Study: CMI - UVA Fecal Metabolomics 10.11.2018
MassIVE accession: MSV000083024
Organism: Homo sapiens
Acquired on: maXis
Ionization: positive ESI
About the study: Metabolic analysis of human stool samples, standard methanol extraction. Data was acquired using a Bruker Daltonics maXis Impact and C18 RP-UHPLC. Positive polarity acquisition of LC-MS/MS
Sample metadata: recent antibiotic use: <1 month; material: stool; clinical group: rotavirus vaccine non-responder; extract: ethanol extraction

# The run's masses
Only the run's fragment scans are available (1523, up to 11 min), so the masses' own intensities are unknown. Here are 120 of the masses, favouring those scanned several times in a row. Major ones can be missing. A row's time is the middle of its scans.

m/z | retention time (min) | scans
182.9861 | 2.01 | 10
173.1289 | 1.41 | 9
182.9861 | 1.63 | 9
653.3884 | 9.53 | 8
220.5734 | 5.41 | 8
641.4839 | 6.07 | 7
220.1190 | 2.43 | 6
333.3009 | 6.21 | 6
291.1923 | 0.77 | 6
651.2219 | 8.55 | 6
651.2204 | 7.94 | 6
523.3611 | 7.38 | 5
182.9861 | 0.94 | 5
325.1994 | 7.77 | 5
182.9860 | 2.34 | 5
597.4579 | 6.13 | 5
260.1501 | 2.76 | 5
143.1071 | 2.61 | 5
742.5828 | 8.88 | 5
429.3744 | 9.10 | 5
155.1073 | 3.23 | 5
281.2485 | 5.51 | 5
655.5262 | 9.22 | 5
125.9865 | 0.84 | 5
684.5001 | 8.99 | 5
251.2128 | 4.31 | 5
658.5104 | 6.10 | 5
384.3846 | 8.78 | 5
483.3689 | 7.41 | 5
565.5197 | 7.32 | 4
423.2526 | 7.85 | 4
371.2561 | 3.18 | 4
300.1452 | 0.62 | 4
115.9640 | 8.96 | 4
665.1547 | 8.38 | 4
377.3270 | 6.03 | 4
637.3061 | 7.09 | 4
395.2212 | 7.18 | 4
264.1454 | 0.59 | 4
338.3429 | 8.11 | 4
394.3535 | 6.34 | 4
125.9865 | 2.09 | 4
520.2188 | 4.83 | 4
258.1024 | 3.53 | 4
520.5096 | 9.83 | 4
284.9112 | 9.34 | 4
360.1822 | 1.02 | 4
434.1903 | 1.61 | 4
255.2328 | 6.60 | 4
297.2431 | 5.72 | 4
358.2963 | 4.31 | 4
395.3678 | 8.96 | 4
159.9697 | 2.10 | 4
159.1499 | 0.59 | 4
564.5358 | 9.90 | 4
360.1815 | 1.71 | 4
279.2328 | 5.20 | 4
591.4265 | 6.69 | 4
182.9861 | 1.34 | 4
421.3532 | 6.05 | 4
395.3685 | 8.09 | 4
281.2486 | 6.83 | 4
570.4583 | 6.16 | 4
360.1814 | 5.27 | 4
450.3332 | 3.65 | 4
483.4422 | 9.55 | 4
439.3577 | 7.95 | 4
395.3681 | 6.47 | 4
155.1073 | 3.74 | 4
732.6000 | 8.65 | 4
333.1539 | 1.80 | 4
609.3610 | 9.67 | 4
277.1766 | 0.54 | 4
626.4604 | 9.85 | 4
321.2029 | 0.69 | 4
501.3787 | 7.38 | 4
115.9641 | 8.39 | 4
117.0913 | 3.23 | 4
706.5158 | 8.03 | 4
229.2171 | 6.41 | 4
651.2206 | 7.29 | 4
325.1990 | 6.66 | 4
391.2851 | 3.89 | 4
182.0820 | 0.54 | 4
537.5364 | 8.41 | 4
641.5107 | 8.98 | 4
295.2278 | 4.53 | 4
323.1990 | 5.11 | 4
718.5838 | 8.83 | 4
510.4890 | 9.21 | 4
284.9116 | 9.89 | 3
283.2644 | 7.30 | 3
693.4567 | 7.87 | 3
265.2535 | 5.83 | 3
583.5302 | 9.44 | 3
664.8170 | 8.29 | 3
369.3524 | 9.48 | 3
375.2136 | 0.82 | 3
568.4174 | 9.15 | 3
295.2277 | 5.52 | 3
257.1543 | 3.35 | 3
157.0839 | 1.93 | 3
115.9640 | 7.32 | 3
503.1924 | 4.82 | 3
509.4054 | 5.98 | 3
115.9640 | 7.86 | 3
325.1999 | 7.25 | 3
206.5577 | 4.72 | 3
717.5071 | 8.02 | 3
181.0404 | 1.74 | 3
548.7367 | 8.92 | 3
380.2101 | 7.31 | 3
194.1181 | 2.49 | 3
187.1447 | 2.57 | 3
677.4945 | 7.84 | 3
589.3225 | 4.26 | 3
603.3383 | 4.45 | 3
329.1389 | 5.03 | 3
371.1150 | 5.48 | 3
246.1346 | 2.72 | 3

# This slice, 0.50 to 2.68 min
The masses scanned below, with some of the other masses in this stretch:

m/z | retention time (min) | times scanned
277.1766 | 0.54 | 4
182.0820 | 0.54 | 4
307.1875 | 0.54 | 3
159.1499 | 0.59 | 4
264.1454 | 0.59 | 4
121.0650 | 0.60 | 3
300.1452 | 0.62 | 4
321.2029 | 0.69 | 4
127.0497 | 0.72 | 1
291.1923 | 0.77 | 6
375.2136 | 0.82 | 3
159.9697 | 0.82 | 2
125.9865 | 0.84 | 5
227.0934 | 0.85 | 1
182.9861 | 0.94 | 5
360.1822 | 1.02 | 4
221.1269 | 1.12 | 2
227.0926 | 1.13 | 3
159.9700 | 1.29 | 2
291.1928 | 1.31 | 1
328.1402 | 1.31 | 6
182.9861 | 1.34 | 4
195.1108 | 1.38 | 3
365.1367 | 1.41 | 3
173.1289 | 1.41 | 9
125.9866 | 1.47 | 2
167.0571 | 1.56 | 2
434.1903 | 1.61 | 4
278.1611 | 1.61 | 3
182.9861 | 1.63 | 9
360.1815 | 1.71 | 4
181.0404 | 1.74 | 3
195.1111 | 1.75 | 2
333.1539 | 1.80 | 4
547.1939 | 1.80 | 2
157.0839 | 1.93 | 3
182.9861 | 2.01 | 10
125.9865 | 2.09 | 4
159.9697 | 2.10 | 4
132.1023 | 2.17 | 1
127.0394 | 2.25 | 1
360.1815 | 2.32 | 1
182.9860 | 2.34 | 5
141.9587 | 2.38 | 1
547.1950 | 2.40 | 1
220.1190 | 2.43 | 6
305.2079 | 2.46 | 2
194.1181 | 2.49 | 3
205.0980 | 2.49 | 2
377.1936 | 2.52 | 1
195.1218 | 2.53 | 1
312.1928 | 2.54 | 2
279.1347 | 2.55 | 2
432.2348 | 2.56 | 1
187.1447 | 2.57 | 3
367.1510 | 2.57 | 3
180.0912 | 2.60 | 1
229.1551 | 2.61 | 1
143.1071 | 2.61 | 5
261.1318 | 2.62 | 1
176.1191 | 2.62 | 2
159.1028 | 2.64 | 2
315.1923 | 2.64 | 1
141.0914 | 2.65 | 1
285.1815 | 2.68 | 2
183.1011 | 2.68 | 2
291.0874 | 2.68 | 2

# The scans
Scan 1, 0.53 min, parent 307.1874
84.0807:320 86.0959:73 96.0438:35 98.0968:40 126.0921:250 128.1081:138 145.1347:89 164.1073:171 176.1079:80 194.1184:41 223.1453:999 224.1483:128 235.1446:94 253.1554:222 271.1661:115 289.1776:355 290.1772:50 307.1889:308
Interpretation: C13H27N2O6+; most likely C13H26N2O6 as [M+H]+. No structure assigned. (p = 0.99). Likely class: Organooxygen compounds.
Fragment ions:
  m/z 307.1889 C13H27N2O6+ precursor
  m/z 289.1776 C13H25N2O5+ (H2O lost)
  m/z 271.1661 C13H23N2O4+ (2 H2O lost)
  m/z 253.1554 C13H21N2O3+ (3 H2O lost)
  m/z 235.1446 C13H19N2O2+
  m/z 223.1453 C12H19N2O2+
  m/z 194.1184 C11H16NO2+
  m/z 176.1079 C11H14NO+
  m/z 164.1073 C10H14NO+
  m/z 145.1347 C7H17N2O+
  m/z 128.1081 C7H14NO+
  m/z 126.0921 C7H12NO+
  m/z 98.0968 C6H12N+
  m/z 86.0959 C5H12N+
  m/z 84.0807 C5H10N+
Chance of each structure for C13H26N2O6 [M+H]+:
  CC(=O)NCCCCCNCC(=O)C(O)C(O)C(O)CO (in silico) (0.18)
  CC(=O)NCCCCCNCC1(O)OC(CO)C(O)C1O (in silico) (0.03)
  other (0.79)

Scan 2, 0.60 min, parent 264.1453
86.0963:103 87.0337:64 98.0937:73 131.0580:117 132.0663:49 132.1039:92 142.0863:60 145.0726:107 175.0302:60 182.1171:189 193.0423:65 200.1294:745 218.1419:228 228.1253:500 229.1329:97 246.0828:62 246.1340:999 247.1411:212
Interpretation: C11H22NO6+; most likely C11H21NO6 as [M+H]+. No structure assigned. (p = 0.95). Likely class: Carboxylic acids and derivatives.
Fragment ions:
  m/z 246.1340 C11H20NO5+ (H2O lost)
  m/z 200.1294 C10H18NO3+ (CH2O2 + H2O lost)
  m/z 182.1171 C10H16NO2+
  m/z 142.0863 C7H12NO2+
  m/z 132.0663 C5H10NO3+
  m/z 86.0963 C5H12N+
Chance of each structure for C11H21NO6 [M+H]+:
  CC(C)CC(NCC(=O)C(O)C(O)CO)C(=O)O (0.19)
  CC(C)CC(NCC1(O)OCC(O)C1O)C(=O)O (in silico) (0.11)
  CCC(C)C(NCC(=O)C(O)C(O)CO)C(=O)O (0.04)
  other (0.66)

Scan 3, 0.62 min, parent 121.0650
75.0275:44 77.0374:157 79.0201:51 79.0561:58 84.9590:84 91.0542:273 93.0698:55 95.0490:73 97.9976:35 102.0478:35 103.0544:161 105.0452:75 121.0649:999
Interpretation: The ion is C8H9O+. This scan alone may not settle the call. (p = 0.98).
Fragment ions:
  m/z 121.0649 C8H9O+ precursor
  m/z 103.0544 C8H7+ (H2O lost)
  m/z 95.0490 C6H7O+ (C2H2 lost)
  m/z 93.0698 C7H9+ (CO lost)
  m/z 91.0542 C7H7+ (CH2O lost)

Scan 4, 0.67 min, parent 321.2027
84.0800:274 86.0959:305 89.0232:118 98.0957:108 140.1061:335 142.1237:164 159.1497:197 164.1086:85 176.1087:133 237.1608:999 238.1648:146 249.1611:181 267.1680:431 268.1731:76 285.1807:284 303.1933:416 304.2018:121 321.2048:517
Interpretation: Losses from the precursor: 2 H2O to 285.1807, C6H10O5 to 159.1497. Ranked ion formulas (unconfirmed): C14H29N2O6+ 0.72. The first would be C14H28N2O6 as [M+H]+. Under C14H29N2O6+: assigned product ions: 303.1933 C14H27N2O5+, 285.1807 C14H25N2O4+, 249.1611 C14H21N2O2+, 237.1608 C13H21N2O2+, 159.1497 C8H19N2O+, 142.1237 C8H16NO+, 98.0957 C6H12N+, 89.0232 C3H5O3+, 86.0959 C5H12N+, 84.0800 C5H10N+.

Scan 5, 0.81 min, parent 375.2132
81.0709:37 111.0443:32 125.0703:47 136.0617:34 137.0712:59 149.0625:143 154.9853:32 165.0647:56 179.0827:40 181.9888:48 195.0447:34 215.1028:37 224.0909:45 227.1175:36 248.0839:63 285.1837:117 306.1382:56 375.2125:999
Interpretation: Low-mass fragments fit 137.0712 C7H9N2O+, 111.0443 C6H7O2+.

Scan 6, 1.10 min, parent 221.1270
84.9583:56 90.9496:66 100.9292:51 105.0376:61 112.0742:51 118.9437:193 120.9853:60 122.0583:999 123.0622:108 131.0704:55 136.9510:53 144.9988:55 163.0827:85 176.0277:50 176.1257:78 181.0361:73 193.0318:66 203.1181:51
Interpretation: The ion is C10H18N2NaO2+. This scan alone may not settle the call. (p = 0.96).
Fragment ions:
  m/z 122.0583 C5H9NNaO+ (C5H9NO lost)
  m/z 112.0742 C4H11NNaO+

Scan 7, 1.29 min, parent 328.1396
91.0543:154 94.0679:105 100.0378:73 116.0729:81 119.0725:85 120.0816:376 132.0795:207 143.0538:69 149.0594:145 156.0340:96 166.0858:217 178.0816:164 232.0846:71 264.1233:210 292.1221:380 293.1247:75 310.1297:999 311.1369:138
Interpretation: The ion is C15H22NO7+. (p = 0.99).
Fragment ions:
  m/z 311.1369 C15H21NO6+•
  m/z 310.1297 C15H20NO6+ (H2O lost)
  m/z 264.1233 C14H18NO4+ (CH2O2 + H2O lost)
  m/z 166.0858 C9H12NO2+
  m/z 149.0594 C9H9O2+
  m/z 120.0816 C8H10N+
  m/z 91.0543 C7H7+

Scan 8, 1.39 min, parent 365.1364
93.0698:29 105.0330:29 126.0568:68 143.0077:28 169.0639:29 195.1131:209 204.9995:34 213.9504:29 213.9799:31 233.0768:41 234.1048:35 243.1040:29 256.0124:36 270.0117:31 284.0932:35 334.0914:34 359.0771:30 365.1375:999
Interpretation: The ion is C20H22NaO5+. This ion alone may not settle the call.

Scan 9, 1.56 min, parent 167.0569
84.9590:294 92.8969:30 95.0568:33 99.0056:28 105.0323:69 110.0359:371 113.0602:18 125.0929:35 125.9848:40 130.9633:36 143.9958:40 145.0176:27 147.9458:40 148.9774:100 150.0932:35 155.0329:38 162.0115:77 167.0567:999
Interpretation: [M+H]+ of C6H6N4O2, probably 1-Methylxanthine, Cn1c(=O)[nH]c2nc[nH]c2c1=O.

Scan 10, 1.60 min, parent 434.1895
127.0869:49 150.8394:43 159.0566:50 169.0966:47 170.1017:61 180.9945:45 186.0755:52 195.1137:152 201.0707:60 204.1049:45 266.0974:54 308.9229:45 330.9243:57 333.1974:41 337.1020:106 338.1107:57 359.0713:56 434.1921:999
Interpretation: Ion formula probably C25H28N3O2S+. This scan alone may not settle the call.

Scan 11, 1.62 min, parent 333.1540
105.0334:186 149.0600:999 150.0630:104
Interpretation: Tentatively Diethylene glycol dibenzoate, O=C(OCCOCCOC(=O)c1ccccc1)c1ccccc1 (C18H18O5, [M+NH4]+). What was isolated is the M+1 isotope of that ion. (p = 0.53)

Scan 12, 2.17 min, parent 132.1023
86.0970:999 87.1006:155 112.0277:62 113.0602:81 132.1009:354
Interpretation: C6H14NO2+; most likely C6H13NO2 as [M+H]+. No structure assigned. (p = 0.99). Likely class: Carboxylic acids and derivatives.
Fragment ions:
  m/z 132.1009 C6H14NO2+ precursor
  m/z 86.0970 C5H12N+ (CH2O2 lost)
Chance of each structure for C6H13NO2 [M+H]+:
  Leucine, CC(C)CC(N)C(=O)O (0.23)
  Isoleucine, CCC(C)C(N)C(=O)O (0.09)
  other (0.68)

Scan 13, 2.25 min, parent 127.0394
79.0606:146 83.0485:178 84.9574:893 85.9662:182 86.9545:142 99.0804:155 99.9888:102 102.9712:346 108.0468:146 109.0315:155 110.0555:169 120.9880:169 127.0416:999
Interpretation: Losses from the precursor: CO2 to 83.0485.

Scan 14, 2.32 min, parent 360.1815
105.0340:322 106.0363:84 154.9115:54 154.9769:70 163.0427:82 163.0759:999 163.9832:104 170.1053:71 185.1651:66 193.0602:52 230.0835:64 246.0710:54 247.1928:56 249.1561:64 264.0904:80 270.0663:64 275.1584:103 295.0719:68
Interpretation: The ion is C20H26NO5+. (p = 0.93).
Fragment ions:
  m/z 163.0759 C10H11O2+
  m/z 105.0340 C7H5O+

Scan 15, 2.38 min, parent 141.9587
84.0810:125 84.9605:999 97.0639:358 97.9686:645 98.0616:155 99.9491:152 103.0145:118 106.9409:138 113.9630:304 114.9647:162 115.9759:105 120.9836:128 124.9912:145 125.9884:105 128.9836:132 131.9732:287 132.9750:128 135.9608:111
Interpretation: Likely inorganic or metal-containing ion. (p = 0.65)

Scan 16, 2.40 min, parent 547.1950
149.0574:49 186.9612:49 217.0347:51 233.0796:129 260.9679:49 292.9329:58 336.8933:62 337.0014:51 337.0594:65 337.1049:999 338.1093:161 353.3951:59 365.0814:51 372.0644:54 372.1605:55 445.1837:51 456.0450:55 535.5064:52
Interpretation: Ion formula probably C29H32NaO9+. (p = 0.54).
Fragment ions:
  m/z 337.1049 C18H18NaO5+
  m/z 233.0796 C11H14NaO4+
  m/z 217.0347 C8H9O7+
  m/z 149.0574 C7H10NaO2+

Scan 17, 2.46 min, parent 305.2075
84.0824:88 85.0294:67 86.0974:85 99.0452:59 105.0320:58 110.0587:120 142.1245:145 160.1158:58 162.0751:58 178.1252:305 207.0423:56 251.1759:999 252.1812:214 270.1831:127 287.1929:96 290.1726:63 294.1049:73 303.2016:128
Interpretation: Losses from the precursor: 3 H2O to 251.1759.

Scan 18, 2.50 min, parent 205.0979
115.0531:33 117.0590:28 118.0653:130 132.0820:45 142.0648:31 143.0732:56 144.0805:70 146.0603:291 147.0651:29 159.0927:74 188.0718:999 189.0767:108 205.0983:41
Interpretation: Level 2: Tryptophan | C11H12N2O2 | [M+H]+ | OC(=O)C(N)Cc1c[nH]c2ccccc12 The isomer O=C(O)CNCc1c[nH]c2ccccc12 fits about as well. (Indoles and derivatives).
Fragment ions:
  m/z 205.0983 C11H13N2O2+ precursor
  m/z 188.0718 C11H10NO2+ (NH3 lost)
  m/z 159.0927 C10H11N2+ (CH2O2 lost)
  m/z 146.0603 C9H8NO+ (C2H5NO lost)
  m/z 144.0805 C10H10N+ (CH3NO2 lost)
  m/z 142.0648 C10H8N+ (CH5NO2 lost)
  m/z 132.0820 C9H10N+ (C2H3NO2 lost)
  m/z 118.0653 C8H8N+ (C3H5NO2 lost)

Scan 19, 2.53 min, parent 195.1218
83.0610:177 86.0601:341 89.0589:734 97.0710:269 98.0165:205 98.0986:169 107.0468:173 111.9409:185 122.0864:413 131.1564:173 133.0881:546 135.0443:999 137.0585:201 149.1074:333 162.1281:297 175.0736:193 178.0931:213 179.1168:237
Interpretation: Low-mass fragments fit 86.0601 C4H8NO+, 83.0610 C4H7N2+.

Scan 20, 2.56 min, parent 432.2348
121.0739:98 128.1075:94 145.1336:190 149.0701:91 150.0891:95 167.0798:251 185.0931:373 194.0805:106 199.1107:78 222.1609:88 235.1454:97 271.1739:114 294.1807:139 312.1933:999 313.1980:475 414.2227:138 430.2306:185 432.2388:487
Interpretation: Losses from the precursor: H2O to 414.2227. Low-mass fragments fit 145.1336 C7H17N2O+, 128.1075 C7H14NO+.

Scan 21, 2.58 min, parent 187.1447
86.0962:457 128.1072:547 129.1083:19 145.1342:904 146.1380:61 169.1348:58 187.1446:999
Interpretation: The ion is C9H19N2O2+. (p = 1.00). Likely class: Carboxylic acids and derivatives.
Fragment ions:
  m/z 187.1446 C9H19N2O2+ precursor
  m/z 169.1348 C9H17N2O+ (H2O lost)
  m/z 145.1342 C7H17N2O+ (C2H2O lost)
  m/z 128.1072 C7H14NO+ (C2H5NO lost)
  m/z 86.0962 C5H12N+

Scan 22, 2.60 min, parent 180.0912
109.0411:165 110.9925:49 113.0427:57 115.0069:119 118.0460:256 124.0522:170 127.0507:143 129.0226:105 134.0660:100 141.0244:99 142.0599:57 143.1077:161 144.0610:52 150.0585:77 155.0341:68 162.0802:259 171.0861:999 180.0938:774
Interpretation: Losses from the precursor: H2O to 162.0802. Low-mass fragments fit 127.0507 C5H7N2O2+.

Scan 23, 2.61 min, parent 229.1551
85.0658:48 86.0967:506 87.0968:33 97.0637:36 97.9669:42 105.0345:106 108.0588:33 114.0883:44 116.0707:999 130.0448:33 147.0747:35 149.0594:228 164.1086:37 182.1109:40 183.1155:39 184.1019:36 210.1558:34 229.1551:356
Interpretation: C11H21N2O3+; most likely C11H20N2O3 as [M+H]+. No structure assigned. (p = 0.98). Likely class: Carboxylic acids and derivatives.
Fragment ions:
  m/z 229.1551 C11H21N2O3+ precursor
  m/z 116.0707 C5H10NO2+
  m/z 105.0345 C7H5O+
  m/z 86.0967 C5H12N+
  m/z 85.0658 C5H9O+
Chance of each structure for C11H20N2O3 [M+H]+:
  H-Ile-Pro-OH, CCC(C)C(N)C(=O)N1CCCC1C(=O)O (0.20)
  Leucylproline, CC(C)CC(N)C(=O)N1CCCC1C(=O)O (0.11)
  other (0.69)

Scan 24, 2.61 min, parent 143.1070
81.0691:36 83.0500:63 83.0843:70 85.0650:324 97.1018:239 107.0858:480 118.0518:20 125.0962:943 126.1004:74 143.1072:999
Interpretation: The ion is C8H15O2+. (p = 1.00).
Fragment ions:
  m/z 143.1072 C8H15O2+ precursor
  m/z 125.0962 C8H13O+ (H2O lost)
  m/z 107.0858 C8H11+ (2 H2O lost)
  m/z 97.1018 C7H13+ (CH2O2 lost)
  m/z 85.0650 C5H9O+ (C3H6O lost)
  m/z 83.0500 C5H7O+ (C3H8O lost)

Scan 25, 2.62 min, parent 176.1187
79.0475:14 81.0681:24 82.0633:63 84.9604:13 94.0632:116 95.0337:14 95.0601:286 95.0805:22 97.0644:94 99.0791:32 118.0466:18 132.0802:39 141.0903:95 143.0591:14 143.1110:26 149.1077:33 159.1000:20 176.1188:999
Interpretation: C10H14N3+; most likely C10H13N3 as [M+H]+. No structure assigned. (p = 0.83).
Fragment ions:
  m/z 176.1188 C10H14N3+ precursor
  m/z 149.1077 C9H13N2+ (HCN lost)
  m/z 132.0802 C9H10N+ (CH4N2 lost)
  m/z 95.0601 C5H7N2+ (C5H7N lost)

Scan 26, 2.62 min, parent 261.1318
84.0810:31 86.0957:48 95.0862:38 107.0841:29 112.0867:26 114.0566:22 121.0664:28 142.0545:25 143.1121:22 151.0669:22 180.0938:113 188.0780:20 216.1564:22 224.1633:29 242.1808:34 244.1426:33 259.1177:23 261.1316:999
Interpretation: Low-mass fragments fit 112.0867 C5H10N3+, 95.0862 C7H11+, 84.0810 C5H10N+. Often a marker: 84.0810 (lysine or pipecolate immonium); isomers are possible.

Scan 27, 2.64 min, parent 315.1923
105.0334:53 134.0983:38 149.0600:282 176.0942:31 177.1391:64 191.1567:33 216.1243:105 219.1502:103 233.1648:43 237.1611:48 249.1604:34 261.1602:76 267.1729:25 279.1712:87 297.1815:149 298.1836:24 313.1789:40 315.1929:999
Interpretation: Formula C15H26N2O5 ([M+H]+), rings plus double bonds: 4. No structure assigned.
Fragment ions:
  m/z 315.1929 C15H27N2O5+ precursor
  m/z 297.1815 C15H25N2O4+ (H2O lost)
  m/z 279.1712 C15H23N2O3+ (2 H2O lost)
  m/z 261.1602 C15H21N2O2+ (3 H2O lost)
  m/z 249.1604 C14H21N2O2+
  m/z 237.1611 C13H21N2O2+ (C2H6O3 lost)
  m/z 233.1648 C14H21N2O+
  m/z 219.1502 C13H19N2O+
  m/z 216.1243 C10H18NO4+ (C5H9NO lost)
  m/z 177.1391 C11H17N2+
  m/z 149.0600 C9H9O2+
  m/z 105.0334 C7H5O+

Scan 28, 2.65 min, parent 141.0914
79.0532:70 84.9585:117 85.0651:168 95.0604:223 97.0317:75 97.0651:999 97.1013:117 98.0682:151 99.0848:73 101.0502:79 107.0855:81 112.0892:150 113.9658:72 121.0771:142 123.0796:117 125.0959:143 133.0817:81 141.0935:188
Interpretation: The ion is C8H13O2+. (p = 0.99).
Fragment ions:
  m/z 97.1013 C7H13+ (CO2 lost)
  m/z 97.0651 C6H9O+ (C2H4O lost)
  m/z 85.0651 C5H9O+ (C3H4O lost)

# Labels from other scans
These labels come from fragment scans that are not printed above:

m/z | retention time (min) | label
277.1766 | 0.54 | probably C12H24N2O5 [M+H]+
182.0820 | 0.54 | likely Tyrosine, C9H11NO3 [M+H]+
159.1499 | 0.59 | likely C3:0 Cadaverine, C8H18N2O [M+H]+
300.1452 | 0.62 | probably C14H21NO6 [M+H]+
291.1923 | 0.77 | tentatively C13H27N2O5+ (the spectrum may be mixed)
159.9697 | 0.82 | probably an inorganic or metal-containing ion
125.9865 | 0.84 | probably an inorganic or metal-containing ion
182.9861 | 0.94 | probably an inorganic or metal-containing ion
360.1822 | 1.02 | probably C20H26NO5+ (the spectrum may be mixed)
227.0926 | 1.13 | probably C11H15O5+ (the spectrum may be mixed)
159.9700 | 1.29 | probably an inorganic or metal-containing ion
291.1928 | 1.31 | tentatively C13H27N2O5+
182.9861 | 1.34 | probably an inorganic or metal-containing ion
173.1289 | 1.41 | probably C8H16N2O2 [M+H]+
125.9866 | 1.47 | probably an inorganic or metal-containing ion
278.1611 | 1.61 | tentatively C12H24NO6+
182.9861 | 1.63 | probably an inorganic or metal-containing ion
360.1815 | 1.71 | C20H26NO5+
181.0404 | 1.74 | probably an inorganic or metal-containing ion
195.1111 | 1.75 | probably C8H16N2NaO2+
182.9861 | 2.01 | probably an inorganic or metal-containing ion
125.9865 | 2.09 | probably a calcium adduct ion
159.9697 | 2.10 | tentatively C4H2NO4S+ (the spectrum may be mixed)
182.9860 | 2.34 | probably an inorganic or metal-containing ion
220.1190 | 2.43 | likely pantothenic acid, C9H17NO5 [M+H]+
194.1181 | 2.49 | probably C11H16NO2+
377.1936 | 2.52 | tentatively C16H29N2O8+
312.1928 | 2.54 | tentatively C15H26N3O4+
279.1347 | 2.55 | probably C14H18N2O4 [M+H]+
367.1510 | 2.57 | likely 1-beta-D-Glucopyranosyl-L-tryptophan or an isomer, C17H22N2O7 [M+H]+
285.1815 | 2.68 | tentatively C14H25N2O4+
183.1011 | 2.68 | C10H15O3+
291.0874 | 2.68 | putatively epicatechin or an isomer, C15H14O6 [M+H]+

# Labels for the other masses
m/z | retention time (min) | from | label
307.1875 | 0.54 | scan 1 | probably C13H26N2O6 [M+H]+
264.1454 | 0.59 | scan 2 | probably C11H21NO6 [M+H]+
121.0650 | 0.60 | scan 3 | probably C8H9O+
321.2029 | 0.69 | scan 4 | no label
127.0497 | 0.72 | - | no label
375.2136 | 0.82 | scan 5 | no label
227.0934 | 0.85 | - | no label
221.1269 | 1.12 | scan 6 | probably C10H18N2NaO2+
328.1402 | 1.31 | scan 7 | C15H22NO7+
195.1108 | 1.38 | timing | probably [M+Na]+ of the molecule that gives 173.1289 (C8H16N2O2)
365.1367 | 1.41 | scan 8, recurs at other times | probably C20H22NaO5+ (perhaps background, or a peak's tail)
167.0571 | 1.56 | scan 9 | likely 1-Methylxanthine, C6H6N4O2 [M+H]+
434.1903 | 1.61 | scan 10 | tentatively C25H28N3O2S+
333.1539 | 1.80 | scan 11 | perhaps an isotope peak of C18H22NO5+
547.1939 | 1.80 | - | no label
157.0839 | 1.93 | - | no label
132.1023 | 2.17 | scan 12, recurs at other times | probably C6H13NO2 [M+H]+ (perhaps background, or a peak's tail)
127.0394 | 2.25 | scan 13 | no label
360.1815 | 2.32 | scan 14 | C20H26NO5+
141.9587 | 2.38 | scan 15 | probably an inorganic or metal-containing ion
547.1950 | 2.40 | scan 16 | tentatively C29H32NaO9+
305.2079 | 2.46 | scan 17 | no label
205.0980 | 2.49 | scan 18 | putatively Tryptophan or an isomer, C11H12N2O2 [M+H]+
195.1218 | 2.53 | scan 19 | no label
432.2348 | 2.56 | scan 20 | no label
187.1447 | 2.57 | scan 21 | C9H19N2O2+
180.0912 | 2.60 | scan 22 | no label
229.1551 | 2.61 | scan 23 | probably C11H20N2O3 [M+H]+
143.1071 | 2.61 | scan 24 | C8H15O2+
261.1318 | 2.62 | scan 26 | no label
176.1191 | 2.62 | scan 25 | probably C10H13N3 [M+H]+
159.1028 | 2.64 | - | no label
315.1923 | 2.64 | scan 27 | probably C15H26N2O5 [M+H]+
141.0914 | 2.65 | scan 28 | C8H13O2+

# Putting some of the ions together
- At 1.41 min, 2 masses probably come from one molecule, C8H16N2O2: 173.1289 [M+H]+ and 195.1108 [M+Na]+.